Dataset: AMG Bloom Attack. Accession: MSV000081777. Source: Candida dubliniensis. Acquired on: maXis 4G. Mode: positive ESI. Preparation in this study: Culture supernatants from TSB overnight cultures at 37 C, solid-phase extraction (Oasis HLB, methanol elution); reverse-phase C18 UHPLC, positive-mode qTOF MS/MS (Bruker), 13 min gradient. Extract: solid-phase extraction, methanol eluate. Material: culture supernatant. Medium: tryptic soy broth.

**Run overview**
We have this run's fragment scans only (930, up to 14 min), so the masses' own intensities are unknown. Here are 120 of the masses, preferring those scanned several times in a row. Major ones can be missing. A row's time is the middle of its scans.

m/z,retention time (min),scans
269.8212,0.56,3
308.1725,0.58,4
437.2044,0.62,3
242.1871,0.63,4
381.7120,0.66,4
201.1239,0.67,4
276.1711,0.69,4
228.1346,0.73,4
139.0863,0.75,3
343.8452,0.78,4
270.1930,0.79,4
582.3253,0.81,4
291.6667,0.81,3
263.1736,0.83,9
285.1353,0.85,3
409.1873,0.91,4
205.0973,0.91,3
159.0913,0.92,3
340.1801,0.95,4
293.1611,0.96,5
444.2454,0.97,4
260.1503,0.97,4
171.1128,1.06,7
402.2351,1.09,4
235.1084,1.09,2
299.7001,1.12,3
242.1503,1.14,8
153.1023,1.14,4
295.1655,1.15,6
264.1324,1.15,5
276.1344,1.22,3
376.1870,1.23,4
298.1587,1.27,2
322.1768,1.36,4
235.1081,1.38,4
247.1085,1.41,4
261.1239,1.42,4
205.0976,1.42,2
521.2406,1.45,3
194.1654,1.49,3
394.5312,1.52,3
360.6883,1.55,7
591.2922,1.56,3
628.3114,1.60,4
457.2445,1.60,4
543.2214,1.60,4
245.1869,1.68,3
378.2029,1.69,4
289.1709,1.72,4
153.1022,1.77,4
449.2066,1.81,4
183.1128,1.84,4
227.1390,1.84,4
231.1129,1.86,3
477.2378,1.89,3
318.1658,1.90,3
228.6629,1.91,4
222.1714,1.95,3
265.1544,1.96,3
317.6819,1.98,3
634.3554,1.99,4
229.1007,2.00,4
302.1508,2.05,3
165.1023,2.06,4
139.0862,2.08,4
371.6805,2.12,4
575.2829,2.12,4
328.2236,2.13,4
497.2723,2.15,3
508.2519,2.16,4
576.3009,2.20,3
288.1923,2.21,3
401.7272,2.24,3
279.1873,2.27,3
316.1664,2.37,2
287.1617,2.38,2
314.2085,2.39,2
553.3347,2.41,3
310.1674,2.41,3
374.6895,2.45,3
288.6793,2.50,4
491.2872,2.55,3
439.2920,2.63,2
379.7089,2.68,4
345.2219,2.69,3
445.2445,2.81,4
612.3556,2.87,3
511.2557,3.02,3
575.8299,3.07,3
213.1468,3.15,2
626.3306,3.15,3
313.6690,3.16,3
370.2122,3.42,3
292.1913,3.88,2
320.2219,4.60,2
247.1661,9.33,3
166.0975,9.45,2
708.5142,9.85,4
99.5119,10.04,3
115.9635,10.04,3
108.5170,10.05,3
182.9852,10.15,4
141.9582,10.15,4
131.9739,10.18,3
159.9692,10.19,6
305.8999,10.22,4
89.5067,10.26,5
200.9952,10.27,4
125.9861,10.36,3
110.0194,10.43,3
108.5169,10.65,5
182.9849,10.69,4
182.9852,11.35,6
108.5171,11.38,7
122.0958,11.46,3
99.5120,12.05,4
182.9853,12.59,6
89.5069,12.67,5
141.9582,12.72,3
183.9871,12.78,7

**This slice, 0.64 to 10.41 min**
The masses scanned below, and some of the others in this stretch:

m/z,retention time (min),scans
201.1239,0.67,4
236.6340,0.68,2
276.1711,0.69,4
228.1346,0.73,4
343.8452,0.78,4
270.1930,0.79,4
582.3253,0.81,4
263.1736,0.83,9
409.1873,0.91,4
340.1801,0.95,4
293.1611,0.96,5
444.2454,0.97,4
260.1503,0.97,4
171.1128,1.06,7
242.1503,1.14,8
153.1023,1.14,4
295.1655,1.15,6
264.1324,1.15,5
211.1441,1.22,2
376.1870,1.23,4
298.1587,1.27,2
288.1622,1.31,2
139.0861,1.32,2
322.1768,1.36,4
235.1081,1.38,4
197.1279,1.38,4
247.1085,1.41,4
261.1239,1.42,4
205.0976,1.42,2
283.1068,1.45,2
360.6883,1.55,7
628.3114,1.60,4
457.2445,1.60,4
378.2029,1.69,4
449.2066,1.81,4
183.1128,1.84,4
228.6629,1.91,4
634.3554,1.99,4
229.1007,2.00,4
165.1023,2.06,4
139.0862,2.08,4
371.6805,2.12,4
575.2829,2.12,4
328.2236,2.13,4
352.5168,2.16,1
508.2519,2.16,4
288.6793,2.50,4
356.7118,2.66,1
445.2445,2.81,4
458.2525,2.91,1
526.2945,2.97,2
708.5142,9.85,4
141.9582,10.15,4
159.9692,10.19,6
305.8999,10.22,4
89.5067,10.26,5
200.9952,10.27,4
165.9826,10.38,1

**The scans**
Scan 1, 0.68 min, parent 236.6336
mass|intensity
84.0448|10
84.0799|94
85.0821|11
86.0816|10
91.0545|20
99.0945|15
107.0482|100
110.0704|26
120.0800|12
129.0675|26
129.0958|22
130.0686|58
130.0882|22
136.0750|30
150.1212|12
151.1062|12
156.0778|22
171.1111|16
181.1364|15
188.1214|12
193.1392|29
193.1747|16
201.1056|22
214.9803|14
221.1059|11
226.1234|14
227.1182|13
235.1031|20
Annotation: Unknown.

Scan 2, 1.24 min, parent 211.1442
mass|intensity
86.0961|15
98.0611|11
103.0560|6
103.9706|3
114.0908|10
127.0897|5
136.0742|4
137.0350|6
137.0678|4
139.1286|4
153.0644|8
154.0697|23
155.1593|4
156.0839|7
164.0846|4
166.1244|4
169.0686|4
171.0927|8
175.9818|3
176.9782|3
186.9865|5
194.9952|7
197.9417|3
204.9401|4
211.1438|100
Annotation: Ion formula probably C11H19N2O2+. May be an in-source fragment.

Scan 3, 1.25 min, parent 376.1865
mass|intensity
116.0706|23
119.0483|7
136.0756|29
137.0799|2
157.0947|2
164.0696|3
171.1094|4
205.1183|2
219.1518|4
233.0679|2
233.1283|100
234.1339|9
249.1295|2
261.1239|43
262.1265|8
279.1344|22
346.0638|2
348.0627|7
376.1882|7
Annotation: Likely Pro-Tyr-Pro, O=C(NC(Cc1ccc(O)cc1)C(=O)N1CCCC1C(=O)O)C1CCCN1 or a close isomer (C19H25N3O5, [M+H]+).
Assigned peaks: 116.0706 C5H10NO2+; 119.0483 C8H7O+; 136.0756 C8H10NO+; 233.1283 C13H17N2O2+ (C6H9NO3 lost); 261.1239 C14H17N2O3+ (C5H9NO2 lost); 279.1344 C14H19N2O4+ (C5H7NO lost); 376.1882 C19H26N3O5+ precursor

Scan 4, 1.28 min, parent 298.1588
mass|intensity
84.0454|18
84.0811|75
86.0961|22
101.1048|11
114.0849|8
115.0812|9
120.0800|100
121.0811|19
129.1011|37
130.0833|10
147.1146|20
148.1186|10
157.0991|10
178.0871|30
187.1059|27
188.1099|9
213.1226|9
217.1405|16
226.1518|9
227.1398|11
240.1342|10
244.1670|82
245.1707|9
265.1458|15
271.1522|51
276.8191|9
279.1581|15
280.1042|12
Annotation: Small ions: 86.0961 C5H12N+, 84.0811 C5H10N+, 84.0454 C4H6NO+. Possible markers: 86.0961 (leucine or isoleucine immonium), 84.0811 (lysine or pipecolate immonium), 84.0454 (glutamate or glutamine fragment).

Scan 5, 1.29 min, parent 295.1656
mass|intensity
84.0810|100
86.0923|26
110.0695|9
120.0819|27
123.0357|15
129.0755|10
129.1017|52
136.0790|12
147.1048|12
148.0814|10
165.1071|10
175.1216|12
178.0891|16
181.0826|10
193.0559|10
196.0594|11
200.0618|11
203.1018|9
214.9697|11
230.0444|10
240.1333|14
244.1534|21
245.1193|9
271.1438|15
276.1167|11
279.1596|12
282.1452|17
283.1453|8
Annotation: [M+H]+ of C15H22N2O4; a weak lead is H-Leu-Tyr-OH, CC(C)CC(N)C(=O)NC(Cc1ccc(O)cc1)C(=O)O or something close to it. This scan alone may not settle the call.
Assigned peaks: 84.0810 C5H10N+; 120.0819 C8H10N+ (C7H13NO4 lost); 129.1017 C6H13N2O+ (C9H10O3 lost); 175.1216 C11H15N2+ (C4H8O4 lost); 196.0594 C9H10NO4+ (C6H13N lost); 203.1018 C8H15N2O4+ (C7H8 lost)

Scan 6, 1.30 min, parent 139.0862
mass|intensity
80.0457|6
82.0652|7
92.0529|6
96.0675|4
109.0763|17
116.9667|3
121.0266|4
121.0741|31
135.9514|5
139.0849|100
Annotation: Ion formula probably C7H11N2O+.
Assigned peaks: 82.0652 C5H8N+ (C2H3NO lost); 109.0763 C6H9N2+ (CH2O lost); 121.0741 C7H9N2+ (H2O lost); 139.0849 C7H11N2O+ precursor

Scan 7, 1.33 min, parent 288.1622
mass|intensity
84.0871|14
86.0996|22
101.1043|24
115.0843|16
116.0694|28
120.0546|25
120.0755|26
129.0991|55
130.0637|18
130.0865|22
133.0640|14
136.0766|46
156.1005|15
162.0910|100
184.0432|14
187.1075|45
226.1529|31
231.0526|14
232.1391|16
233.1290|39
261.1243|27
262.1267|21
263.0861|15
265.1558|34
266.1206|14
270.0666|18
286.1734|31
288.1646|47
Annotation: Small ions: 116.0694 C5H10NO2+.

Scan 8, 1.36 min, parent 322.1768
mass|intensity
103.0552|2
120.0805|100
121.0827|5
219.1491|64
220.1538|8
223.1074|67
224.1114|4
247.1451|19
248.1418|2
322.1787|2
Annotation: Likely Val-Phe-Gly, CC(C)C(N)C(=O)NC(Cc1ccccc1)C(=O)NCC(=O)O or a close isomer (C16H23N3O4, [M+H]+). Class: Polypeptides.
Assigned peaks: 120.0805 C8H10N+; 219.1491 C13H19N2O+ (C3H5NO3 lost); 223.1074 C11H15N2O3+ (C5H9NO lost); 247.1451 C14H19N2O2+ (C2H5NO2 lost); 322.1787 C16H24N3O4+ precursor

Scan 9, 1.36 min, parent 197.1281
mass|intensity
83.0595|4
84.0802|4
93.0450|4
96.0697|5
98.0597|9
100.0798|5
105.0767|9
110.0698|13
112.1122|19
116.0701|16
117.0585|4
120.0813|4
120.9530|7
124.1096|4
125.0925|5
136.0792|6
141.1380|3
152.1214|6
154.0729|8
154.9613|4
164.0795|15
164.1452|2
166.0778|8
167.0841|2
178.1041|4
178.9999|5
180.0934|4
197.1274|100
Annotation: Composition C10H17N2O2+; not identified further. This scan alone may not settle the call.

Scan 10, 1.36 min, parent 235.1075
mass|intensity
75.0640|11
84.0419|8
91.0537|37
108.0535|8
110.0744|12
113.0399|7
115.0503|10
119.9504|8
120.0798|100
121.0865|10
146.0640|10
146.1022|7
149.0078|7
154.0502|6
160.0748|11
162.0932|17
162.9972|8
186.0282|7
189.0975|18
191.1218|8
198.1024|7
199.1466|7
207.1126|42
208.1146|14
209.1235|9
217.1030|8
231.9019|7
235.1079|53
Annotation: Likely formula C12H14N2O3 ([M+H]+, ion C12H15N2O3+).
Chance of each structure for C12H14N2O3 [M+H]+: CYCLO(-PHE-SER), O=C1NC(Cc2ccccc2)C(=O)NC1CO (14%); something else (86%)
Assigned peaks: 91.0537 C7H7+ (C5H8N2O3 lost); 113.0399 C9H5+ (C3H10N2O3 lost); 115.0503 C4H7N2O2+ (C8H8O lost); 120.0798 C8H10N+ (C4H5NO3 lost); 154.0502 C7H8NO3+ (C5H7N lost); 160.0748 C10H10NO+ (C2H5NO2 lost); 207.1126 C11H15N2O2+ (CO lost); 235.1079 C12H15N2O3+ precursor

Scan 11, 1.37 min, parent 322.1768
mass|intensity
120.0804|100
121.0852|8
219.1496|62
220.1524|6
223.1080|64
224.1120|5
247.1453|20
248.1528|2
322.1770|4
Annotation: Likely Val-Phe-Gly, CC(C)C(N)C(=O)NC(Cc1ccccc1)C(=O)NCC(=O)O or a close isomer (C16H23N3O4, [M+H]+).
Assigned peaks: 120.0804 C8H10N+; 219.1496 C13H19N2O+ (C3H5NO3 lost); 223.1080 C11H15N2O3+ (C5H9NO lost); 247.1453 C14H19N2O2+ (C2H5NO2 lost); 322.1770 C16H24N3O4+ precursor

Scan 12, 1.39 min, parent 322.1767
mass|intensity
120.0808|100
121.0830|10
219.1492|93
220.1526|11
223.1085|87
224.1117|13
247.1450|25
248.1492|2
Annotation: Likely Val-Phe-Gly, CC(C)C(N)C(=O)NC(Cc1ccccc1)C(=O)NCC(=O)O or a close isomer (C16H23N3O4, [M+H]+).
Assigned peaks: 120.0808 C8H10N+; 219.1492 C13H19N2O+ (C3H5NO3 lost); 223.1085 C11H15N2O3+ (C5H9NO lost); 247.1450 C14H19N2O2+ (C2H5NO2 lost)

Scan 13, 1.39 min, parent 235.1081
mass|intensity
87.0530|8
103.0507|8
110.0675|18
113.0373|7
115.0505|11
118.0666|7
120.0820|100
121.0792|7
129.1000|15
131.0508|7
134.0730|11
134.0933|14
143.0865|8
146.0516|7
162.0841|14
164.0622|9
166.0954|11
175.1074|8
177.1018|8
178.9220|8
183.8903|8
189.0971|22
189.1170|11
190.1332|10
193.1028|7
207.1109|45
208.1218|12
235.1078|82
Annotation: Likely formula C12H14N2O3 ([M+H]+, ion C12H15N2O3+).
Chance of each structure for C12H14N2O3 [M+H]+: CYCLO(-PHE-SER), O=C1NC(Cc2ccccc2)C(=O)NC1CO (12%); something else (88%)
Assigned peaks: 103.0507 C3H7N2O2+ (C9H8O lost); 113.0373 C9H5+ (C3H10N2O3 lost); 115.0505 C4H7N2O2+ (C8H8O lost); 120.0820 C8H10N+ (C4H5NO3 lost); 143.0865 C11H11+ (CH4N2O3 lost); 177.1018 C10H13N2O+ (C2H2O2 lost); 207.1109 C11H15N2O2+ (CO lost); 235.1078 C12H15N2O3+ precursor

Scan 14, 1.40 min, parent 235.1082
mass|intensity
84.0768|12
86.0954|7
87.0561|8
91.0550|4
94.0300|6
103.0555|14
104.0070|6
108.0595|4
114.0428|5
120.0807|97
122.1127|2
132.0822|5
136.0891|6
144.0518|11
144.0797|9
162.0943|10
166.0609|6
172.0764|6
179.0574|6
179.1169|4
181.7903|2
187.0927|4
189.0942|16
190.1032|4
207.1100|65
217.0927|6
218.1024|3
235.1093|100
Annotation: Likely CYCLO(-PHE-SER), O=C1NC(Cc2ccccc2)C(=O)NC1CO or a close isomer (C12H14N2O3, [M+H]+).
Assigned peaks: 87.0561 C3H7N2O+ (C9H8O2 lost); 91.0550 C7H7+ (C5H8N2O3 lost); 94.0300 C5H4NO+ (C7H11NO2 lost); 103.0555 C8H7+ (C4H8N2O3 lost); 120.0807 C8H10N+ (C4H5NO3 lost); 144.0797 C10H10N+ (C2H5NO3 lost); 172.0764 C11H10NO+ (CH5NO2 lost); 235.1093 C12H15N2O3+ precursor

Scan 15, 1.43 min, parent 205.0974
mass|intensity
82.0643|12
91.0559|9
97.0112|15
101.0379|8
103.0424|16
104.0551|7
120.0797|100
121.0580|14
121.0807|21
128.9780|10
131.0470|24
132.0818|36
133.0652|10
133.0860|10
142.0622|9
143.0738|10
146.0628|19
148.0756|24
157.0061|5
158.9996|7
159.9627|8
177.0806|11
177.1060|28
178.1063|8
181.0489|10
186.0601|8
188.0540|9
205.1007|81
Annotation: Ranked ion formulas (unconfirmed): C11H13N2O2+ 0.57. The first would be C11H12N2O2 as [M+H]+. Under C11H13N2O2+: assigned ions: 148.0756 C9H10NO+, 133.0652 C9H9O+, 132.0818 C9H10N+, 120.0797 C8H10N+, 101.0379 C8H5+, 82.0643 C5H8N+.

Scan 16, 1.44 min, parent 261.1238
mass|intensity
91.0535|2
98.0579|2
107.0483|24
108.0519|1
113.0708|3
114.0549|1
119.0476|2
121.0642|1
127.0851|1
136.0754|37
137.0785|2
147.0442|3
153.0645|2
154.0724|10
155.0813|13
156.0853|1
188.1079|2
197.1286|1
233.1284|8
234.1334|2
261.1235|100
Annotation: Level 2: cyclo(tyrosyl-prolyl) | C14H16N2O3 | [M+H]+ | O=C1C(Cc2ccc(O)cc2)N=C(O)C2CCCN12.
Assigned peaks: 91.0535 C7H7+ benzyl/tropylium; 107.0483 C7H7O+ hydroxybenzyl; 113.0708 C5H9N2O+ (C9H8O2 lost); 114.0549 C5H8NO2+ (C9H9NO lost); 119.0476 C8H7O+ (C6H10N2O2 lost); 127.0851 C6H11N2O+ (C8H6O2 lost); 136.0754 C8H10NO+ tyrosine immonium; 147.0442 C9H7O2+ (C5H10N2O lost); 153.0645 C7H9N2O2+ (*C1N=C(O)C2CCCN2C1=O); 155.0813 C7H11N2O2+ (*C1N=C(O)C2CCCN2C1=O); 188.1079 C12H14NO+ (C2H3NO2 lost); 233.1284 C13H17N2O2+ (CO lost); 261.1235 C14H17N2O3+ precursor

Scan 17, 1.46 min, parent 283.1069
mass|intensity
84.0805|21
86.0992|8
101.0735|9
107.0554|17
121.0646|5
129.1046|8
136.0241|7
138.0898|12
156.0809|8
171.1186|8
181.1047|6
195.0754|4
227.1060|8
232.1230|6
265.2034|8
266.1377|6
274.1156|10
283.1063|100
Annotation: Appears at about the same time as scan 16, and the two masses fit one molecule, C14H16N2O3, as [M+H]+ there and [M+Na]+ here. So this ion is probably C14H16N2NaO3+.

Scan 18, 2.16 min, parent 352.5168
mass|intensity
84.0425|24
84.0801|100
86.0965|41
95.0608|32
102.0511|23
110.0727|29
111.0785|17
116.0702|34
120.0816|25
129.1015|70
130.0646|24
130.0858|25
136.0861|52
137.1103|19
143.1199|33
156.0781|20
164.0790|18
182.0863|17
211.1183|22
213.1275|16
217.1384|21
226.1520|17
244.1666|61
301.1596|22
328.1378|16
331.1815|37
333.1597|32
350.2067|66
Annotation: Small ions: 116.0702 C5H10NO2+, 95.0608 C5H7N2+, 86.0965 C5H12N+, 84.0801 C5H10N+. Possible markers: 86.0965 (leucine or isoleucine immonium), 84.0801 (lysine or pipecolate immonium).

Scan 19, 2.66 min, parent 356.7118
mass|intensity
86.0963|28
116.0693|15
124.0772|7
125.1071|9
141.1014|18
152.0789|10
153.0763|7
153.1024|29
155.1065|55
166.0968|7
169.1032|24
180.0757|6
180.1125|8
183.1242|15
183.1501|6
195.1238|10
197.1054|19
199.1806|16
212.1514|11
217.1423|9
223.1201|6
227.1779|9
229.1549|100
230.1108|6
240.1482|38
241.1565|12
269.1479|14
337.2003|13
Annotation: Small ions: 116.0693 C5H10NO2+, 86.0963 C5H12N+. Possible markers: 86.0963 (leucine or isoleucine immonium).

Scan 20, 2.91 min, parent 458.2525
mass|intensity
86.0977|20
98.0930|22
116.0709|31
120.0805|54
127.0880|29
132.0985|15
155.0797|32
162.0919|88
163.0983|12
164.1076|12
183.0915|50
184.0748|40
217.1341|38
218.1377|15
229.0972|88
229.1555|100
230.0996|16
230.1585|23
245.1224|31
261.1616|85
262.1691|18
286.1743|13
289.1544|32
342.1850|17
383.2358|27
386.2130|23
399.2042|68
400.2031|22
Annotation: Small ions: 116.0709 C5H10NO2+, 86.0977 C5H12N+.

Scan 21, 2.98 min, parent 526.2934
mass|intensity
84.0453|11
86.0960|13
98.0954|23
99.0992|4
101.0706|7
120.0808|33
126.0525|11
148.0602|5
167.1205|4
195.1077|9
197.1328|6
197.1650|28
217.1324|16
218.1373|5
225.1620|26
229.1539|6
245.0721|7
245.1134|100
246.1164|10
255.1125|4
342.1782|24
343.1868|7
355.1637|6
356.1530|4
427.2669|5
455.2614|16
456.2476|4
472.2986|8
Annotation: Small ions: 120.0808 C8H10N+, 101.0706 C4H9N2O+, 98.0954 C6H12N+, 86.0960 C5H12N+, 84.0453 C4H6NO+. Possible markers: 120.0808 (phenylalanine immonium).

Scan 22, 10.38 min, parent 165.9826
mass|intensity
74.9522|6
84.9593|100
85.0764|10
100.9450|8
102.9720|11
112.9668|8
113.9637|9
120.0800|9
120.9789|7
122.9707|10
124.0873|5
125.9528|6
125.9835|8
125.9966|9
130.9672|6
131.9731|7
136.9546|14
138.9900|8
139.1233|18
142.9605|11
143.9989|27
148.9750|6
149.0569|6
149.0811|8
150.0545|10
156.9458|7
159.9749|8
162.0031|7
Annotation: Unknown.

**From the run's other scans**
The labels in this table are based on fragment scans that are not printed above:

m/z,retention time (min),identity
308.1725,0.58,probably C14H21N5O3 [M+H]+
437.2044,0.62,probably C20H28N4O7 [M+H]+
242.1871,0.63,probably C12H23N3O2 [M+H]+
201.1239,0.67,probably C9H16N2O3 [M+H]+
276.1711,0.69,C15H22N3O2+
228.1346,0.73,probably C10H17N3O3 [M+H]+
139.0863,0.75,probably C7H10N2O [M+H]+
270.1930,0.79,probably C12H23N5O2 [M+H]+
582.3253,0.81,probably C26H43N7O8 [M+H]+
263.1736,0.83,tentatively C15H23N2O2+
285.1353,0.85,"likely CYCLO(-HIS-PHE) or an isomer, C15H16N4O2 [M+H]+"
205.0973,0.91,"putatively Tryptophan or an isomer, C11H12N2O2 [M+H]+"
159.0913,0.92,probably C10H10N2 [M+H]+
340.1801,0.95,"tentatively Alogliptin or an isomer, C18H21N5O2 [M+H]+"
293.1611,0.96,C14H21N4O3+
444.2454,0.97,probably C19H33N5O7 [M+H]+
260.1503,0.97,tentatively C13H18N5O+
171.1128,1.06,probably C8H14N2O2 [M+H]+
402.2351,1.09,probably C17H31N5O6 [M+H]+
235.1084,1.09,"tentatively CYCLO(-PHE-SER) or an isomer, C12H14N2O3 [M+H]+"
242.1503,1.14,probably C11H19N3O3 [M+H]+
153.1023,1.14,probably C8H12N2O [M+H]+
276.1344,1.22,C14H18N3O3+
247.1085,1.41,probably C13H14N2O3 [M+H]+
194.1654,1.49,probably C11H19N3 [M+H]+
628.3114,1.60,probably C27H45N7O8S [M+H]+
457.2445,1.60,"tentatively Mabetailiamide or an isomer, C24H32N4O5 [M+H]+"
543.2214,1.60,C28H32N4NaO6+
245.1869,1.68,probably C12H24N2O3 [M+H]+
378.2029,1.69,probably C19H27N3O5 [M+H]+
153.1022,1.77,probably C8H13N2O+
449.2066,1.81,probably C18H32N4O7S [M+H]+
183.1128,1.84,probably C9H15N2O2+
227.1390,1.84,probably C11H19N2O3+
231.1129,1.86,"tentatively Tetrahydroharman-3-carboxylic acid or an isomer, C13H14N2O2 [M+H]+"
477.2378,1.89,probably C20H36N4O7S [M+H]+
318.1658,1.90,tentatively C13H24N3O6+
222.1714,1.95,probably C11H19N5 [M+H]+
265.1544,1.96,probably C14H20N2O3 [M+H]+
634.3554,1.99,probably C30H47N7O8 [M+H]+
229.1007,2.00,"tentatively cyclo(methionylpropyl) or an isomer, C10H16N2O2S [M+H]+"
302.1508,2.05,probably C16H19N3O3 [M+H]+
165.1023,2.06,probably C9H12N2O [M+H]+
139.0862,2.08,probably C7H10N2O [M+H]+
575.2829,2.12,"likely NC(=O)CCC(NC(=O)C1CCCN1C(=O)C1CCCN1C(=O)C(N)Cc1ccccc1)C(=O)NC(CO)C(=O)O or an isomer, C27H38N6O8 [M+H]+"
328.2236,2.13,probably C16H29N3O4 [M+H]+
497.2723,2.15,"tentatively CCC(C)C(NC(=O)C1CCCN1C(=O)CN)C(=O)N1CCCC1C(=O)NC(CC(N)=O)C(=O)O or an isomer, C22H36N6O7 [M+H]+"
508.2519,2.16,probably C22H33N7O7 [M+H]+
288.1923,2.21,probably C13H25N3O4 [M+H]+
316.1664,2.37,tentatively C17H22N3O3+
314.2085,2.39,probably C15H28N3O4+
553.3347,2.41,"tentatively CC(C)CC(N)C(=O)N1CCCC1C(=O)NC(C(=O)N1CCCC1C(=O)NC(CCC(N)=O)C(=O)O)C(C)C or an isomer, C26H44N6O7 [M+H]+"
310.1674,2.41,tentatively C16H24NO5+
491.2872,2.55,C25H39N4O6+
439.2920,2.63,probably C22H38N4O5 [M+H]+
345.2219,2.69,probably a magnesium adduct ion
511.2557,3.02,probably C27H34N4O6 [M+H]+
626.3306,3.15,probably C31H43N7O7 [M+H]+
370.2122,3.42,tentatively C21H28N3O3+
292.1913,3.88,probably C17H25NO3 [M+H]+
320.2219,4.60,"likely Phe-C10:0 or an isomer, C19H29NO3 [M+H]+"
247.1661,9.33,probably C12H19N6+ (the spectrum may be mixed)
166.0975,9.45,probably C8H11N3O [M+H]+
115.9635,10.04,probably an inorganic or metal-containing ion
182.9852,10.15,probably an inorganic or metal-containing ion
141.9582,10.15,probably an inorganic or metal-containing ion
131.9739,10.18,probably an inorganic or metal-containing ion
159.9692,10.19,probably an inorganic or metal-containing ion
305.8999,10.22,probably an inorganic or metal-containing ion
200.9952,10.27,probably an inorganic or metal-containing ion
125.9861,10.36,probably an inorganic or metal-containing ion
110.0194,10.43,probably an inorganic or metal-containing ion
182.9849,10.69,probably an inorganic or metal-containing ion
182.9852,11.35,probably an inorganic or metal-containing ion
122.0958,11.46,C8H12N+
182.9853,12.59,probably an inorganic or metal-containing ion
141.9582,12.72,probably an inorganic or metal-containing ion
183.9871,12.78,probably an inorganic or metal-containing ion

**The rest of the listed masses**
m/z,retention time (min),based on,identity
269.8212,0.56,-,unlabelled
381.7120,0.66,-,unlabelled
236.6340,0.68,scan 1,unlabelled
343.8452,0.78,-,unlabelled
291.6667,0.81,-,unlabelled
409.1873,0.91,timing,probably [2M+H]+ of the molecule that gives 205.0973 (putatively Tryptophan or an isomer)
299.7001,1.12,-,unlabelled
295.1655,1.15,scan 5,"tentatively H-Leu-Tyr-OH or an isomer, C15H22N2O4 [M+H]+"
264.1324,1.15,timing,probably [M+Na]+ of the molecule that gives 242.1503 (C11H19N3O3)
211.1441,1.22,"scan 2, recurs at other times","tentatively C11H19N2O2+ (perhaps background, or a peak's tail)"
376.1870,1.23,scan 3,"likely Pro-Tyr-Pro or an isomer, C19H25N3O5 [M+H]+"
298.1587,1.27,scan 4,unlabelled
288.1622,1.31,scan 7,unlabelled
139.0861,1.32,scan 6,tentatively C7H11N2O+
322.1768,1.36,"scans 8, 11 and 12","likely Val-Phe-Gly or an isomer, C16H23N3O4 [M+H]+"
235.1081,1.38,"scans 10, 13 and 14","likely CYCLO(-PHE-SER) or an isomer, C12H14N2O3 [M+H]+"
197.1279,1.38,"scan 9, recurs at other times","probably C10H17N2O2+ (perhaps background, or a peak's tail)"
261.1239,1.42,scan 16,"putatively cyclo(tyrosyl-prolyl), C14H16N2O3 [M+H]+"
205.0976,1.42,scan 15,unlabelled
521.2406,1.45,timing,probably [2M+H]+ of the molecule that gives 261.1239 (putatively cyclo(tyrosyl-prolyl))
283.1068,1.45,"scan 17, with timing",probably [M+Na]+ of the molecule that gives 261.1239 (putatively cyclo(tyrosyl-prolyl))
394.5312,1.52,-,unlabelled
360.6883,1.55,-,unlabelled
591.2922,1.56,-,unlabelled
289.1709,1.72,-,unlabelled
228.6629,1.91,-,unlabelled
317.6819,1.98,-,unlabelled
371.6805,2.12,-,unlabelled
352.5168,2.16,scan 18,unlabelled
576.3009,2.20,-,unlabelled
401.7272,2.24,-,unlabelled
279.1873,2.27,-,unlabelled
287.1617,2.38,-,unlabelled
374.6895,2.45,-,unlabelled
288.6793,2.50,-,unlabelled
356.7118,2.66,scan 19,unlabelled
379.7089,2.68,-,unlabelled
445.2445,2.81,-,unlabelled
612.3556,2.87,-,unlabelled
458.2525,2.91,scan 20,unlabelled
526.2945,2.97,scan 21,unlabelled
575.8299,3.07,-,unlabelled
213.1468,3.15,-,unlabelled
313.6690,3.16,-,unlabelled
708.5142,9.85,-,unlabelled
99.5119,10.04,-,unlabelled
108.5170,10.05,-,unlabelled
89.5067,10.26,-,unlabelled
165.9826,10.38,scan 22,unlabelled
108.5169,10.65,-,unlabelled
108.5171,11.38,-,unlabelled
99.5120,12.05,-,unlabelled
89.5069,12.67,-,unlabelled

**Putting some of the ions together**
- At 0.91 min, 2 masses probably come from one molecule, putatively Tryptophan or an isomer (C11H12N2O2): 205.0973 [M+H]+ and 409.1873 [2M+H]+.
- At 1.14 min, 2 masses probably come from one molecule, C11H19N3O3: 242.1503 [M+H]+ and 264.1324 [M+Na]+.
- At 1.42 min, 3 masses probably come from one molecule, putatively cyclo(tyrosyl-prolyl) (C14H16N2O3): 261.1239 [M+H]+, 283.1068 [M+Na]+ and 521.2406 [2M+H]+.